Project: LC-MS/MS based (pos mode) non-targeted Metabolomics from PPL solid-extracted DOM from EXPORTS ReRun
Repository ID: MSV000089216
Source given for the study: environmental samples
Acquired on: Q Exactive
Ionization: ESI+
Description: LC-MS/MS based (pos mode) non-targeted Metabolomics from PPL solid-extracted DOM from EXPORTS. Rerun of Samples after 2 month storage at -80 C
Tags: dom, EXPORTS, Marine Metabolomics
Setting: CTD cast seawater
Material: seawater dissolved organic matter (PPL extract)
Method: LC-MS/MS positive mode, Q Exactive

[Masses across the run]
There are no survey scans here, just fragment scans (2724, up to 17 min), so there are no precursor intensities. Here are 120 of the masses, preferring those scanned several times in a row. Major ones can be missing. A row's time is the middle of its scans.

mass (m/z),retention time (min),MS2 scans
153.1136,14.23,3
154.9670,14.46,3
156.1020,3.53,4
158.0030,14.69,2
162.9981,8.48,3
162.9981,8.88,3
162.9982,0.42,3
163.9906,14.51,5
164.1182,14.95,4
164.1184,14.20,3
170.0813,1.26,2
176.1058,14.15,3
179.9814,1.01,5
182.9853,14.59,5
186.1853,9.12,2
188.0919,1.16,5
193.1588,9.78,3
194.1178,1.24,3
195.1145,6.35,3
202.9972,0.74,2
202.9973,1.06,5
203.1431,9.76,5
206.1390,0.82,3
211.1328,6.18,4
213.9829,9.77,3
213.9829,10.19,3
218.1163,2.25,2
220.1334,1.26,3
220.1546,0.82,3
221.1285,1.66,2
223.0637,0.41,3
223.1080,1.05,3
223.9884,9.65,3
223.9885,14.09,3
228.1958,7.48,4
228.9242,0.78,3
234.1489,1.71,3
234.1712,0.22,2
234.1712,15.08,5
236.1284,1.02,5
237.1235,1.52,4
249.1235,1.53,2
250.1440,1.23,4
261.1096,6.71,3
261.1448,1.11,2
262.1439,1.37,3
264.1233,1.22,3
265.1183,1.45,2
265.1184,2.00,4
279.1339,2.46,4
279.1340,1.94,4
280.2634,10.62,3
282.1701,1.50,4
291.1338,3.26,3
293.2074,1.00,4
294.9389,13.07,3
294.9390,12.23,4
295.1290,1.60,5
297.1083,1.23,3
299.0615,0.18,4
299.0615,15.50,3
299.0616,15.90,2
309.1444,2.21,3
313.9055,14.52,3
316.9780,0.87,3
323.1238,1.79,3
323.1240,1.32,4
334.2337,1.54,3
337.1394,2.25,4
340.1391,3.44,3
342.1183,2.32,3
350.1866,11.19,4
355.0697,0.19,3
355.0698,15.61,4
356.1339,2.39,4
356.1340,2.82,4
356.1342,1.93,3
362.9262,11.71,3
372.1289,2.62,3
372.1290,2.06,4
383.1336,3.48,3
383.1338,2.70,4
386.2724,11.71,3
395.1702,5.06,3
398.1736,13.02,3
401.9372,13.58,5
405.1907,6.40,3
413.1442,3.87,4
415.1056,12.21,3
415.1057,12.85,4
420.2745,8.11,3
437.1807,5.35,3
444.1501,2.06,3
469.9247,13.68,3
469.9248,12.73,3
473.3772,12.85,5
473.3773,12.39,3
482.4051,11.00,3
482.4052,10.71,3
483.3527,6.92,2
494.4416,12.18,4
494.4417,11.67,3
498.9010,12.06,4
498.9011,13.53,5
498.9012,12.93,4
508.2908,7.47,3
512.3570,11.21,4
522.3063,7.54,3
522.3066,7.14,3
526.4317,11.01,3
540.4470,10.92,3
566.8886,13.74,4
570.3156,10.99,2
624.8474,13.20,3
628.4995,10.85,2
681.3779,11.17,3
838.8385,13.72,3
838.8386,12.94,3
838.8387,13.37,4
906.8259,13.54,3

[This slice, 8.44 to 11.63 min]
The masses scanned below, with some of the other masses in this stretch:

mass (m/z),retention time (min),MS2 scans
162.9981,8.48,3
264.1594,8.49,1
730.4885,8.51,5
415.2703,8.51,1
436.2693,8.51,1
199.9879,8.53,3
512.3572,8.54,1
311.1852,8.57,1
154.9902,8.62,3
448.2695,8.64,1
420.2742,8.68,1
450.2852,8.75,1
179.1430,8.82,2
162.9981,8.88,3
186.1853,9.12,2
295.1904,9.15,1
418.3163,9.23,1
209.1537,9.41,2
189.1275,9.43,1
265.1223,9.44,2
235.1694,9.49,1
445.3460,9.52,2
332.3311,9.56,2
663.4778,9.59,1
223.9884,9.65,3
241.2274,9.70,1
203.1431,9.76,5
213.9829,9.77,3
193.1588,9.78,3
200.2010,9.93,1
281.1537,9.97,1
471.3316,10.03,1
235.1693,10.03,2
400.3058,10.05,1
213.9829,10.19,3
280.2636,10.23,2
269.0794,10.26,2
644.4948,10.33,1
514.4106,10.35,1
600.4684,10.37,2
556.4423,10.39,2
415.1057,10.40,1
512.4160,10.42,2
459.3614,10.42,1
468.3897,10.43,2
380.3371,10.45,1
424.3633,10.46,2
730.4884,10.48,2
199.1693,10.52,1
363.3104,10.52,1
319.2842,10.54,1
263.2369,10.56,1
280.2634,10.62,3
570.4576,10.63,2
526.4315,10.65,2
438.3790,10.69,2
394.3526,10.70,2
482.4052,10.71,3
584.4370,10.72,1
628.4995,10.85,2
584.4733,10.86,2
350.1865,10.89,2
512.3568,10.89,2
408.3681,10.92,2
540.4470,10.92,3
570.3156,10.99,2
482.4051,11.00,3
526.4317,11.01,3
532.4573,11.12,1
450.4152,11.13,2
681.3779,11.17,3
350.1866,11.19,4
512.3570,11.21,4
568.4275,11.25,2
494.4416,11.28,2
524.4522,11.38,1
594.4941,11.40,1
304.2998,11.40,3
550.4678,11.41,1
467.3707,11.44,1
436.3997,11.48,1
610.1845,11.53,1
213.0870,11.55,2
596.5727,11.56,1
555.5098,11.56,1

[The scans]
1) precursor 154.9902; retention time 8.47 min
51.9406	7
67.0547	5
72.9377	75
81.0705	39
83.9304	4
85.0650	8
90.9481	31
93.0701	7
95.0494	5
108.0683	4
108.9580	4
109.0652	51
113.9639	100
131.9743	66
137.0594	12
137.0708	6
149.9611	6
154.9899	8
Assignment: Reads as iron adduct ion (FeC4H7N2O+). Estimated probability 0.91.

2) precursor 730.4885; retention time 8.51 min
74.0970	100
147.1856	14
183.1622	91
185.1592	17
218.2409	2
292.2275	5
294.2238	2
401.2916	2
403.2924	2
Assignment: Candidate ion formulas, none certain: C42H68NO9+ 0.58. The first would be C42H67NO9 as [M+H]+. Assuming C42H68NO9+: fragment formulas: 292.2275 C18H30NO2+, 74.0970 C4H12N+. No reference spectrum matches.

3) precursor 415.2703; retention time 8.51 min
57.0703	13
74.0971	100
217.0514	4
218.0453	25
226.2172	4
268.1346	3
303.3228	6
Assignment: Candidate ion formulas, none certain: C23H35N4O3+ 0.53. The first would be C23H34N4O3 as [M+H]+. Assuming C23H35N4O3+: fragment formulas: 226.2172 C14H28NO+, 74.0971 C4H12N+, 57.0703 C4H9+. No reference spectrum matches.

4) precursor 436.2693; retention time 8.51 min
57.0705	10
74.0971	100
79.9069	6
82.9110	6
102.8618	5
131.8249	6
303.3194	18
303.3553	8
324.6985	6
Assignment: By mass alone: 74.0971 C4H12N+, 57.0705 C4H9+. Candidate ion formulas, none certain: C24H38NO6+ 0.32. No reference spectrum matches.

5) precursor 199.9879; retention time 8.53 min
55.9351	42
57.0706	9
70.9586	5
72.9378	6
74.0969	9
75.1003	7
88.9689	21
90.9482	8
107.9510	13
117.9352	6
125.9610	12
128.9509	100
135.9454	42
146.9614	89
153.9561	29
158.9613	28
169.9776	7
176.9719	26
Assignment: Likely inorganic or metal-containing ion. Estimated probability 0.80.

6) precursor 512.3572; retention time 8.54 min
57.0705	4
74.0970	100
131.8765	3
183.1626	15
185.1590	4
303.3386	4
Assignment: By mass alone: 74.0970 C4H12N+. Candidate ion formulas, none certain: C28H50NO7+ 0.22. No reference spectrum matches.

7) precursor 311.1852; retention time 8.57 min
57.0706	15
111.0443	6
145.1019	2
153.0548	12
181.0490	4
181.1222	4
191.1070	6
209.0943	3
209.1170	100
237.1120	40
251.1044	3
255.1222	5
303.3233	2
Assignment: Ion C17H27O5+, likely [M+H]+ of C17H26O5; structure open. Estimated probability 0.82.
Peaks: m/z 57.0706 C4H9+ | m/z 111.0443 C6H7O2+ | m/z 153.0548 C8H9O3+ | m/z 181.1222 C11H17O2+ | m/z 191.1070 C12H15O2+ | m/z 209.1170 C12H17O3+ | m/z 237.1120 C13H17O4+

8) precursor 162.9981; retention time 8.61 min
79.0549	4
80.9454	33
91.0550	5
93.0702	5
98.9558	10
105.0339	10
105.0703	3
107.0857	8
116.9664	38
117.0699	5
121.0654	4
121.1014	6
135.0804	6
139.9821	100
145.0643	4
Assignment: Likely inorganic or metal-containing ion. This scan alone may not settle the call. Estimated probability 0.78.

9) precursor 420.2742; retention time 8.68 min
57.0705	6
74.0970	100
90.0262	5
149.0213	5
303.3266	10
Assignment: Tentative composition C24H38NO5+. This scan alone may not settle the call. Estimated probability 0.72.
Peaks: m/z 57.0705 C4H9+ | m/z 74.0970 C4H12N+

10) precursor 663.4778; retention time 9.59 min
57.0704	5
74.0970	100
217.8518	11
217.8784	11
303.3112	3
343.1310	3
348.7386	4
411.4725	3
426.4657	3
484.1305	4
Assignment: By mass alone: 74.0970 C4H12N+, 57.0704 C4H9+. No confident formula. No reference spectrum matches.

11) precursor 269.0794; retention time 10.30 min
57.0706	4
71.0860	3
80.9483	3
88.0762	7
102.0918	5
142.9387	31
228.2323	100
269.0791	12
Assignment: By mass alone: 102.0918 C5H12NO+, 88.0762 C4H10NO+. No confident formula. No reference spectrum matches.

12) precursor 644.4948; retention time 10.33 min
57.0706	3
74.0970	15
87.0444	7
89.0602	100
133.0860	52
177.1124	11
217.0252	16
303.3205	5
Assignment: [M+NH4]+ of C32H66O11; a weak lead is CCCCCCCCCCCCOCCOCCOCCOCCOCCOCCOCCOCCOCCOCCO or something close to it. Estimated probability 0.64.
Peaks: m/z 87.0444 C4H7O2+ | m/z 89.0602 C4H9O2+ | m/z 133.0860 C6H13O3+ | m/z 177.1124 C8H17O4+

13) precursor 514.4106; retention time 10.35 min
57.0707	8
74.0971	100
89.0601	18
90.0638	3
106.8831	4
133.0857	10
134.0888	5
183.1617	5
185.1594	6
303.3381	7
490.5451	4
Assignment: Candidate ion formulas, none certain: C29H56NO6+ 0.56. Assuming C29H56NO6+: fragment formulas: 74.0971 C4H12N+, 57.0707 C4H9+. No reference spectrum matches.

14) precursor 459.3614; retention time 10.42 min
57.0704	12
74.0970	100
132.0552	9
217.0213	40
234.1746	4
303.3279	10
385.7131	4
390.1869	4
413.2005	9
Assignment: By mass alone: 74.0970 C4H12N+, 57.0704 C4H9+. No confident formula. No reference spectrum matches.

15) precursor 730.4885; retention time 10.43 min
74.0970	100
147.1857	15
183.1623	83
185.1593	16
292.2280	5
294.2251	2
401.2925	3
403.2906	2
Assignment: Candidate ion formulas, none certain: C42H68NO9+ 0.52. The first would be C42H67NO9 as [M+H]+. Assuming C42H68NO9+: fragments: 292.2280 C18H30NO2+, 74.0970 C4H12N+. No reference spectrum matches.

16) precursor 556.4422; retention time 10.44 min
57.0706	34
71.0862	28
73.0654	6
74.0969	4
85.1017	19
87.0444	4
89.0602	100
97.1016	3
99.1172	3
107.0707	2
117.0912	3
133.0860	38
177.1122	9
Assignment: Likely Octaethylene glycol monododecyl ether, CCCCCCCCCCCCOCCOCCOCCOCCOCCOCCOCCOCCO or a close isomer (C28H58O9, [M+NH4]+). Estimated probability 0.74. Class: Organooxygen compounds.
Peaks: m/z 57.0706 C4H9+ | m/z 71.0862 C5H11+ | m/z 73.0654 C4H9O+ | m/z 85.1017 C6H13+ | m/z 89.0602 C4H9O2+ | m/z 133.0860 C6H13O3+ | m/z 177.1122 C8H17O4+

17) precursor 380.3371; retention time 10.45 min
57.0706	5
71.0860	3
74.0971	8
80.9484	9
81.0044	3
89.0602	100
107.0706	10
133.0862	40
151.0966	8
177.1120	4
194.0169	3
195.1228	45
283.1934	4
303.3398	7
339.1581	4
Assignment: [M+NH4]+ of C20H42O5; a weak lead is 3,6,9,12-Tetraoxatetracosan-1-ol, CCCCCCCCCCCCOCCOCCOCCOCCO or something close to it. Estimated probability 0.68.
Peaks: m/z 57.0706 C4H9+ | m/z 107.0706 C4H11O3+ | m/z 151.0966 C6H15O4+ | m/z 195.1228 C8H19O5+

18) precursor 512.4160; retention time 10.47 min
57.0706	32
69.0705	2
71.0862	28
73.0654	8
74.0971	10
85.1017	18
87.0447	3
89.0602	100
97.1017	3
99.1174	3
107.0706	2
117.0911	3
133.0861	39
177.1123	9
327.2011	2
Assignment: [M+NH4]+ of C26H54O8; a weak lead is Dodecylheptaglycol, CCCCCCCCCCCCOCCOCCOCCOCCOCCOCCOCCO or something close to it. Estimated probability 0.53. Class: Organooxygen compounds.
Peaks: m/z 57.0706 C4H9+ | m/z 71.0862 C5H11+ | m/z 73.0654 C4H9O+ | m/z 85.1017 C6H13+ | m/z 89.0602 C4H9O2+ | m/z 133.0861 C6H13O3+ | m/z 177.1123 C8H17O4+

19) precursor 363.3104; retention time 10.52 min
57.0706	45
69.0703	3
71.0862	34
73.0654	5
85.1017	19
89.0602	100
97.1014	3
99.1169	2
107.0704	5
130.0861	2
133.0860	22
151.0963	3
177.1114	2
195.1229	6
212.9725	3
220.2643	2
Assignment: Appears at about the same time as scan 17, and together they fit one molecule, C20H42O5, as [M+NH4]+ there and [M+H]+ here. Level 2: 3,6,9,12-Tetraoxatetracosan-1-ol | C20H42O5 | [M+H]+ | CCCCCCCCCCCCOCCOCCOCCOCCO The spectrum does not place double bonds or branches.
Peaks: m/z 57.0706 C4H9+ | m/z 69.0703 C5H9+ | m/z 71.0862 C5H11+ | m/z 73.0654 C4H9O+ | m/z 85.1017 C6H13+ | m/z 97.1014 C7H13+ | m/z 99.1169 C7H15+ | m/z 107.0704 C4H11O3+ | m/z 151.0963 C6H15O4+ | m/z 195.1229 C8H19O5+

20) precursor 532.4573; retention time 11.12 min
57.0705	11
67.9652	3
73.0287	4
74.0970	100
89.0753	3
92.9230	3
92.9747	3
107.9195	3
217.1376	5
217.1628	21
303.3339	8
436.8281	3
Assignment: Candidate ion formulas, none certain: C30H62NO6+ 0.76. Assuming C30H62NO6+: assigned product ions: 73.0287 C3H5O2+, 57.0705 C4H9+. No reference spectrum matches.

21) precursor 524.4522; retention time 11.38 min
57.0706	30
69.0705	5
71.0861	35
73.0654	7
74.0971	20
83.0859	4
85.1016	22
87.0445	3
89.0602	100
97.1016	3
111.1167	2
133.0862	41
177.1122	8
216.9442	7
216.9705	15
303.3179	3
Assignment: [M+NH4]+ of C28H58O7; a weak lead is CCCCCCCCCCCCCCCCOCCOCCOCCOCCOCCOCCO or something close to it. Estimated probability 0.67.
Peaks: m/z 57.0706 C4H9+ | m/z 69.0705 C5H9+ | m/z 71.0861 C5H11+ | m/z 73.0654 C4H9O+ | m/z 83.0859 C6H11+ | m/z 85.1016 C6H13+

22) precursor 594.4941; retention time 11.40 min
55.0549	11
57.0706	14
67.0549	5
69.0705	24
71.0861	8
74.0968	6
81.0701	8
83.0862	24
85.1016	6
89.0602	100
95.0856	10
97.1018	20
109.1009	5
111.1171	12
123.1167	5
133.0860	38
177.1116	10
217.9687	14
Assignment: [M+NH4]+ of C32H64O8; a weak lead is CCCCCCCCC=CCCCCCCCCOCCOCCOCCOCCOCCOCCOCCO or something close to it. Estimated probability 0.61.
Peaks: m/z 55.0549 C4H7+ | m/z 57.0706 C4H9+ | m/z 67.0549 C5H7+ | m/z 69.0705 C5H9+ | m/z 71.0861 C5H11+ | m/z 81.0701 C6H9+ | m/z 83.0862 C6H11+ | m/z 85.1016 C6H13+ | m/z 95.0856 C7H11+ | m/z 97.1018 C7H13+ | m/z 109.1009 C8H13+ | m/z 111.1171 C8H15+ | m/z 123.1167 C9H15+

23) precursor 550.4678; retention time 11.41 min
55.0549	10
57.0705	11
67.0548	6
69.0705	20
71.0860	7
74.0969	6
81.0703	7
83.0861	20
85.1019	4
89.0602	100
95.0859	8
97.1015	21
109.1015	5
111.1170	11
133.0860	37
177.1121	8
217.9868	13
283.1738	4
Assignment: [M+NH4]+ of C30H60O7; a weak lead is CCCCCCCCC=CCCCCCCCCOCCOCCOCCOCCOCCOCCO or something close to it. Estimated probability 0.63.
Peaks: m/z 55.0549 C4H7+ | m/z 57.0705 C4H9+ | m/z 67.0548 C5H7+ | m/z 69.0705 C5H9+ | m/z 71.0860 C5H11+ | m/z 81.0703 C6H9+ | m/z 83.0861 C6H11+ | m/z 85.1019 C6H13+ | m/z 95.0859 C7H11+ | m/z 97.1015 C7H13+ | m/z 109.1015 C8H13+ | m/z 111.1170 C8H15+

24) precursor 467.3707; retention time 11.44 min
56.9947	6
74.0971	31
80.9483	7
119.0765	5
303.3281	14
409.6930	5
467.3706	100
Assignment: The ion is C26H52NaO5+. This ion alone may not settle the call.

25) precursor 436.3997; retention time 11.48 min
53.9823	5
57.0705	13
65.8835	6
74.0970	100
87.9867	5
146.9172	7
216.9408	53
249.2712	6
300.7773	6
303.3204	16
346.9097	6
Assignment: The ion is C24H54NO5+. This scan alone may not settle the call. Estimated probability 0.97.
Peaks: m/z 57.0705 C4H9+

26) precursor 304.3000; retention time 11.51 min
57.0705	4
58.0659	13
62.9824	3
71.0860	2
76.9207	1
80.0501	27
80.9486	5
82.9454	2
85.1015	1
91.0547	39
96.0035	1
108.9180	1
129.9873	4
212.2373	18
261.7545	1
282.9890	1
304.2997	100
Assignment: Likely Benzododecinium, CCCCCCCCCCCC[N+](C)(C)Cc1ccccc1 or a close isomer (C21H38N, [M]+). Estimated probability 0.71.
Peaks: m/z 57.0705 C4H9+ | m/z 58.0659 C3H8N+ | m/z 71.0860 C5H11+ | m/z 80.0501 C5H6N+ | m/z 91.0547 C7H7+ | m/z 212.2373 C14H30N+ | m/z 304.2997 C21H38N+ precursor

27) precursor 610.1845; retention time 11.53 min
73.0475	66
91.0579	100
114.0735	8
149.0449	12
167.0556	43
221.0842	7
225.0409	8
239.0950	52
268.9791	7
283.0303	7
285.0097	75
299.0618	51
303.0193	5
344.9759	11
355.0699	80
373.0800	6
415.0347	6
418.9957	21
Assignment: Likely siloxane background ion. Estimated probability 0.95.

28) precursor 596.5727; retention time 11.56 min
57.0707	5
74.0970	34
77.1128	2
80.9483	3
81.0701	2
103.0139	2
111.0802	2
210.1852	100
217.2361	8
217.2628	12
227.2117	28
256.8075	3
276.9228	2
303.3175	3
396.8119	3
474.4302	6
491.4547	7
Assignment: By mass alone: 74.0970 C4H12N+. Candidate ion formulas, none certain: C36H74N3O3+ 0.10. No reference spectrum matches.

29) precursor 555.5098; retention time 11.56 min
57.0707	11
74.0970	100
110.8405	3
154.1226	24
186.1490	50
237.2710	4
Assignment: Candidate ion formulas, none certain: C33H67N2O4+ 0.67. The first would be C33H66N2O4 as [M+H]+. Assuming C33H67N2O4+: assigned ions: 186.1490 C10H20NO2+, 154.1226 C9H16NO+, 74.0970 C4H12N+, 57.0707 C4H9+. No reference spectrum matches.

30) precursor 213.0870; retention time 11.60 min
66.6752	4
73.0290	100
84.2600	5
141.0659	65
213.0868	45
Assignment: Ion C9H13N2O4+, likely [M+H]+ of C9H12N2O4; structure open. Estimated probability 0.84.
Peaks: m/z 73.0290 C3H5O2+ | m/z 141.0659 C6H9N2O2+ | m/z 213.0868 C9H13N2O4+ precursor
Possible structures for C9H12N2O4 [M+H]+ (probability): 0.15 3-[3-(2-carboxyethyl)imidazol-3-ium-1-yl]propanoic acid, O=C([O-])CC[n+]1ccn(CCC(=O)O)c1 | 0.85 none of these

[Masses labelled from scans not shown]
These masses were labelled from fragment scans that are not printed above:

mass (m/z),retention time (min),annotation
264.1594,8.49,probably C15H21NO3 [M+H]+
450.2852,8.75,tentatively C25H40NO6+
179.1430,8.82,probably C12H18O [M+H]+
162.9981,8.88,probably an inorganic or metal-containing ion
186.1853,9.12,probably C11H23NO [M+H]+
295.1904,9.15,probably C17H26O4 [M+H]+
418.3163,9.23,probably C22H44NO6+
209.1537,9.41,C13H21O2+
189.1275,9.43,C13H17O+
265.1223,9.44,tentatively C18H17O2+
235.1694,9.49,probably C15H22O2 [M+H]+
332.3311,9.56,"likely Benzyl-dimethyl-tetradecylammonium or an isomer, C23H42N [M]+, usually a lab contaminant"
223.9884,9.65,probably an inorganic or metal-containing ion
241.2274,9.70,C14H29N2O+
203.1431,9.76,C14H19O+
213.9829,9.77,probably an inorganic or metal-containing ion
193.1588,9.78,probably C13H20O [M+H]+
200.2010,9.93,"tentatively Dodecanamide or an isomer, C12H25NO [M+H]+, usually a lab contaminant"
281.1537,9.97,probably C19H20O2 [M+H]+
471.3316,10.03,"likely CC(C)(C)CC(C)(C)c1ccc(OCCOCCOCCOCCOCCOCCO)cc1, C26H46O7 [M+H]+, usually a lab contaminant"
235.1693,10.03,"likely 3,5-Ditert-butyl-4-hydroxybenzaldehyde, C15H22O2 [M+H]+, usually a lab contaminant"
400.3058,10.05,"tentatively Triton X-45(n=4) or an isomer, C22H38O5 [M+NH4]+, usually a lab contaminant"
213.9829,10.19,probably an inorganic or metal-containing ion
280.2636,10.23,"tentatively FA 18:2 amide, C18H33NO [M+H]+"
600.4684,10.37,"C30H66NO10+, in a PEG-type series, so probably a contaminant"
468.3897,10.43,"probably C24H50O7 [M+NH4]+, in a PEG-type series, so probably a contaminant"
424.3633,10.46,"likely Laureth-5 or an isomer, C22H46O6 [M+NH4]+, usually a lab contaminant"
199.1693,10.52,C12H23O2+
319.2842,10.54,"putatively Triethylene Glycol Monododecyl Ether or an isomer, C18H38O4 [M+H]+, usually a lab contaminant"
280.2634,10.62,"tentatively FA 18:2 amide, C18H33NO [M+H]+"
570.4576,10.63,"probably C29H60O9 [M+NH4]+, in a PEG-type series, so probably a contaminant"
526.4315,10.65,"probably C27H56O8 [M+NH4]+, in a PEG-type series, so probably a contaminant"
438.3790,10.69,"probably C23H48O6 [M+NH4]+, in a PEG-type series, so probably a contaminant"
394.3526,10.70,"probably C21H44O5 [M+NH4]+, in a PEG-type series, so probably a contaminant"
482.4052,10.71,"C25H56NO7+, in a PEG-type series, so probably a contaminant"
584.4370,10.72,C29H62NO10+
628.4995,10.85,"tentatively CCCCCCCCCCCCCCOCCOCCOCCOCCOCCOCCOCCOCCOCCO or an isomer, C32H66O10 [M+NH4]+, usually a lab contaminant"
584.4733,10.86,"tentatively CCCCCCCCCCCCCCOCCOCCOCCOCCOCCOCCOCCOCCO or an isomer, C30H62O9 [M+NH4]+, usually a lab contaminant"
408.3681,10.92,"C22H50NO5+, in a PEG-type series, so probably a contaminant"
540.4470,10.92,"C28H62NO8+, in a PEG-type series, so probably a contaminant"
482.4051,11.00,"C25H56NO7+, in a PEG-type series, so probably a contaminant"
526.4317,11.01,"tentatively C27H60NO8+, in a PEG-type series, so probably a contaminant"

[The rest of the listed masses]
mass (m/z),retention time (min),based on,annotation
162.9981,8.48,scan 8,probably an inorganic or metal-containing ion
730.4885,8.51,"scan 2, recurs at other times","unlabelled (perhaps background, or a peak's tail)"
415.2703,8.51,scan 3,unlabelled
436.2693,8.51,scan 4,unlabelled
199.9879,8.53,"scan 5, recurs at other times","probably an inorganic or metal-containing ion (perhaps background, or a peak's tail)"
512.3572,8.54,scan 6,unlabelled
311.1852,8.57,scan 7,probably C17H26O5 [M+H]+
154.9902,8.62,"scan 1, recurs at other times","probably an iron adduct ion (perhaps background, or a peak's tail)"
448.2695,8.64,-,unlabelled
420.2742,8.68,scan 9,tentatively C24H38NO5+
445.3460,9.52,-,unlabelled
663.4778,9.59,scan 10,unlabelled
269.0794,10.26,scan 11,unlabelled
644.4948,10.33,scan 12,"tentatively CCCCCCCCCCCCOCCOCCOCCOCCOCCOCCOCCOCCOCCOCCO or an isomer, C32H66O11 [M+NH4]+, usually a lab contaminant"
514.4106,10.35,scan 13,unlabelled
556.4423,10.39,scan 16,"likely Octaethylene glycol monododecyl ether or an isomer, C28H58O9 [M+NH4]+, usually a lab contaminant"
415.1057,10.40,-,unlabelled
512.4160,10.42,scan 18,"tentatively Dodecylheptaglycol or an isomer, C26H54O8 [M+NH4]+, usually a lab contaminant"
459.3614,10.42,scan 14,unlabelled
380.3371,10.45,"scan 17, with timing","probably [M+NH4]+ of the molecule that gives 363.3104 (putatively 3,6,9,12-Tetraoxatetracosan-1-ol or an isomer), usually a lab contaminant"
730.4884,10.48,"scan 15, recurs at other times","unlabelled (perhaps background, or a peak's tail)"
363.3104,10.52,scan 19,"putatively 3,6,9,12-Tetraoxatetracosan-1-ol or an isomer, C20H42O5 [M+H]+, usually a lab contaminant"
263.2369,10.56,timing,probably [M+H-NH3]+ of the molecule that gives 280.2634 (tentatively FA 18:2 amide)
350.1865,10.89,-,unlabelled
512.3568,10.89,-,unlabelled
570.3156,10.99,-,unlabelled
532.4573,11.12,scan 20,unlabelled
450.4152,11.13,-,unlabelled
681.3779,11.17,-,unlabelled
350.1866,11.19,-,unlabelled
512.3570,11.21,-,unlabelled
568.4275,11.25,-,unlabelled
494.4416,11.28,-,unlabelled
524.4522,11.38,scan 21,"tentatively CCCCCCCCCCCCCCCCOCCOCCOCCOCCOCCOCCO or an isomer, C28H58O7 [M+NH4]+, usually a lab contaminant"
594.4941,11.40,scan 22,"tentatively CCCCCCCCC=CCCCCCCCCOCCOCCOCCOCCOCCOCCOCCO or an isomer, C32H64O8 [M+NH4]+, usually a lab contaminant"
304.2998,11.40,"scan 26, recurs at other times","likely Benzododecinium or an isomer, C21H38N [M]+, usually a lab contaminant (perhaps background, or a peak's tail)"
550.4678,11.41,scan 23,"tentatively CCCCCCCCC=CCCCCCCCCOCCOCCOCCOCCOCCOCCO or an isomer, C30H60O7 [M+NH4]+, usually a lab contaminant"
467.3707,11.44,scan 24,probably C26H52NaO5+
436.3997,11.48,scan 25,"probably C24H54NO5+, in a PEG-type series, so probably a contaminant"
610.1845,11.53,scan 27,probably a siloxane background ion
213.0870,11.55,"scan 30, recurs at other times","probably C9H12N2O4 [M+H]+ (perhaps background, or a peak's tail)"
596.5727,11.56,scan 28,unlabelled
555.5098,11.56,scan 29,unlabelled

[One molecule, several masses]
- At 10.52 min, 2 masses probably come from one molecule, putatively 3,6,9,12-Tetraoxatetracosan-1-ol or an isomer (C20H42O5), usually a lab contaminant: 363.3104 [M+H]+ and 380.3371 [M+NH4]+.
- At 10.62 min, 2 masses probably come from one molecule, tentatively FA 18:2 amide (C18H33NO): 280.2634 [M+H]+ and 263.2369 [M+H-NH3]+.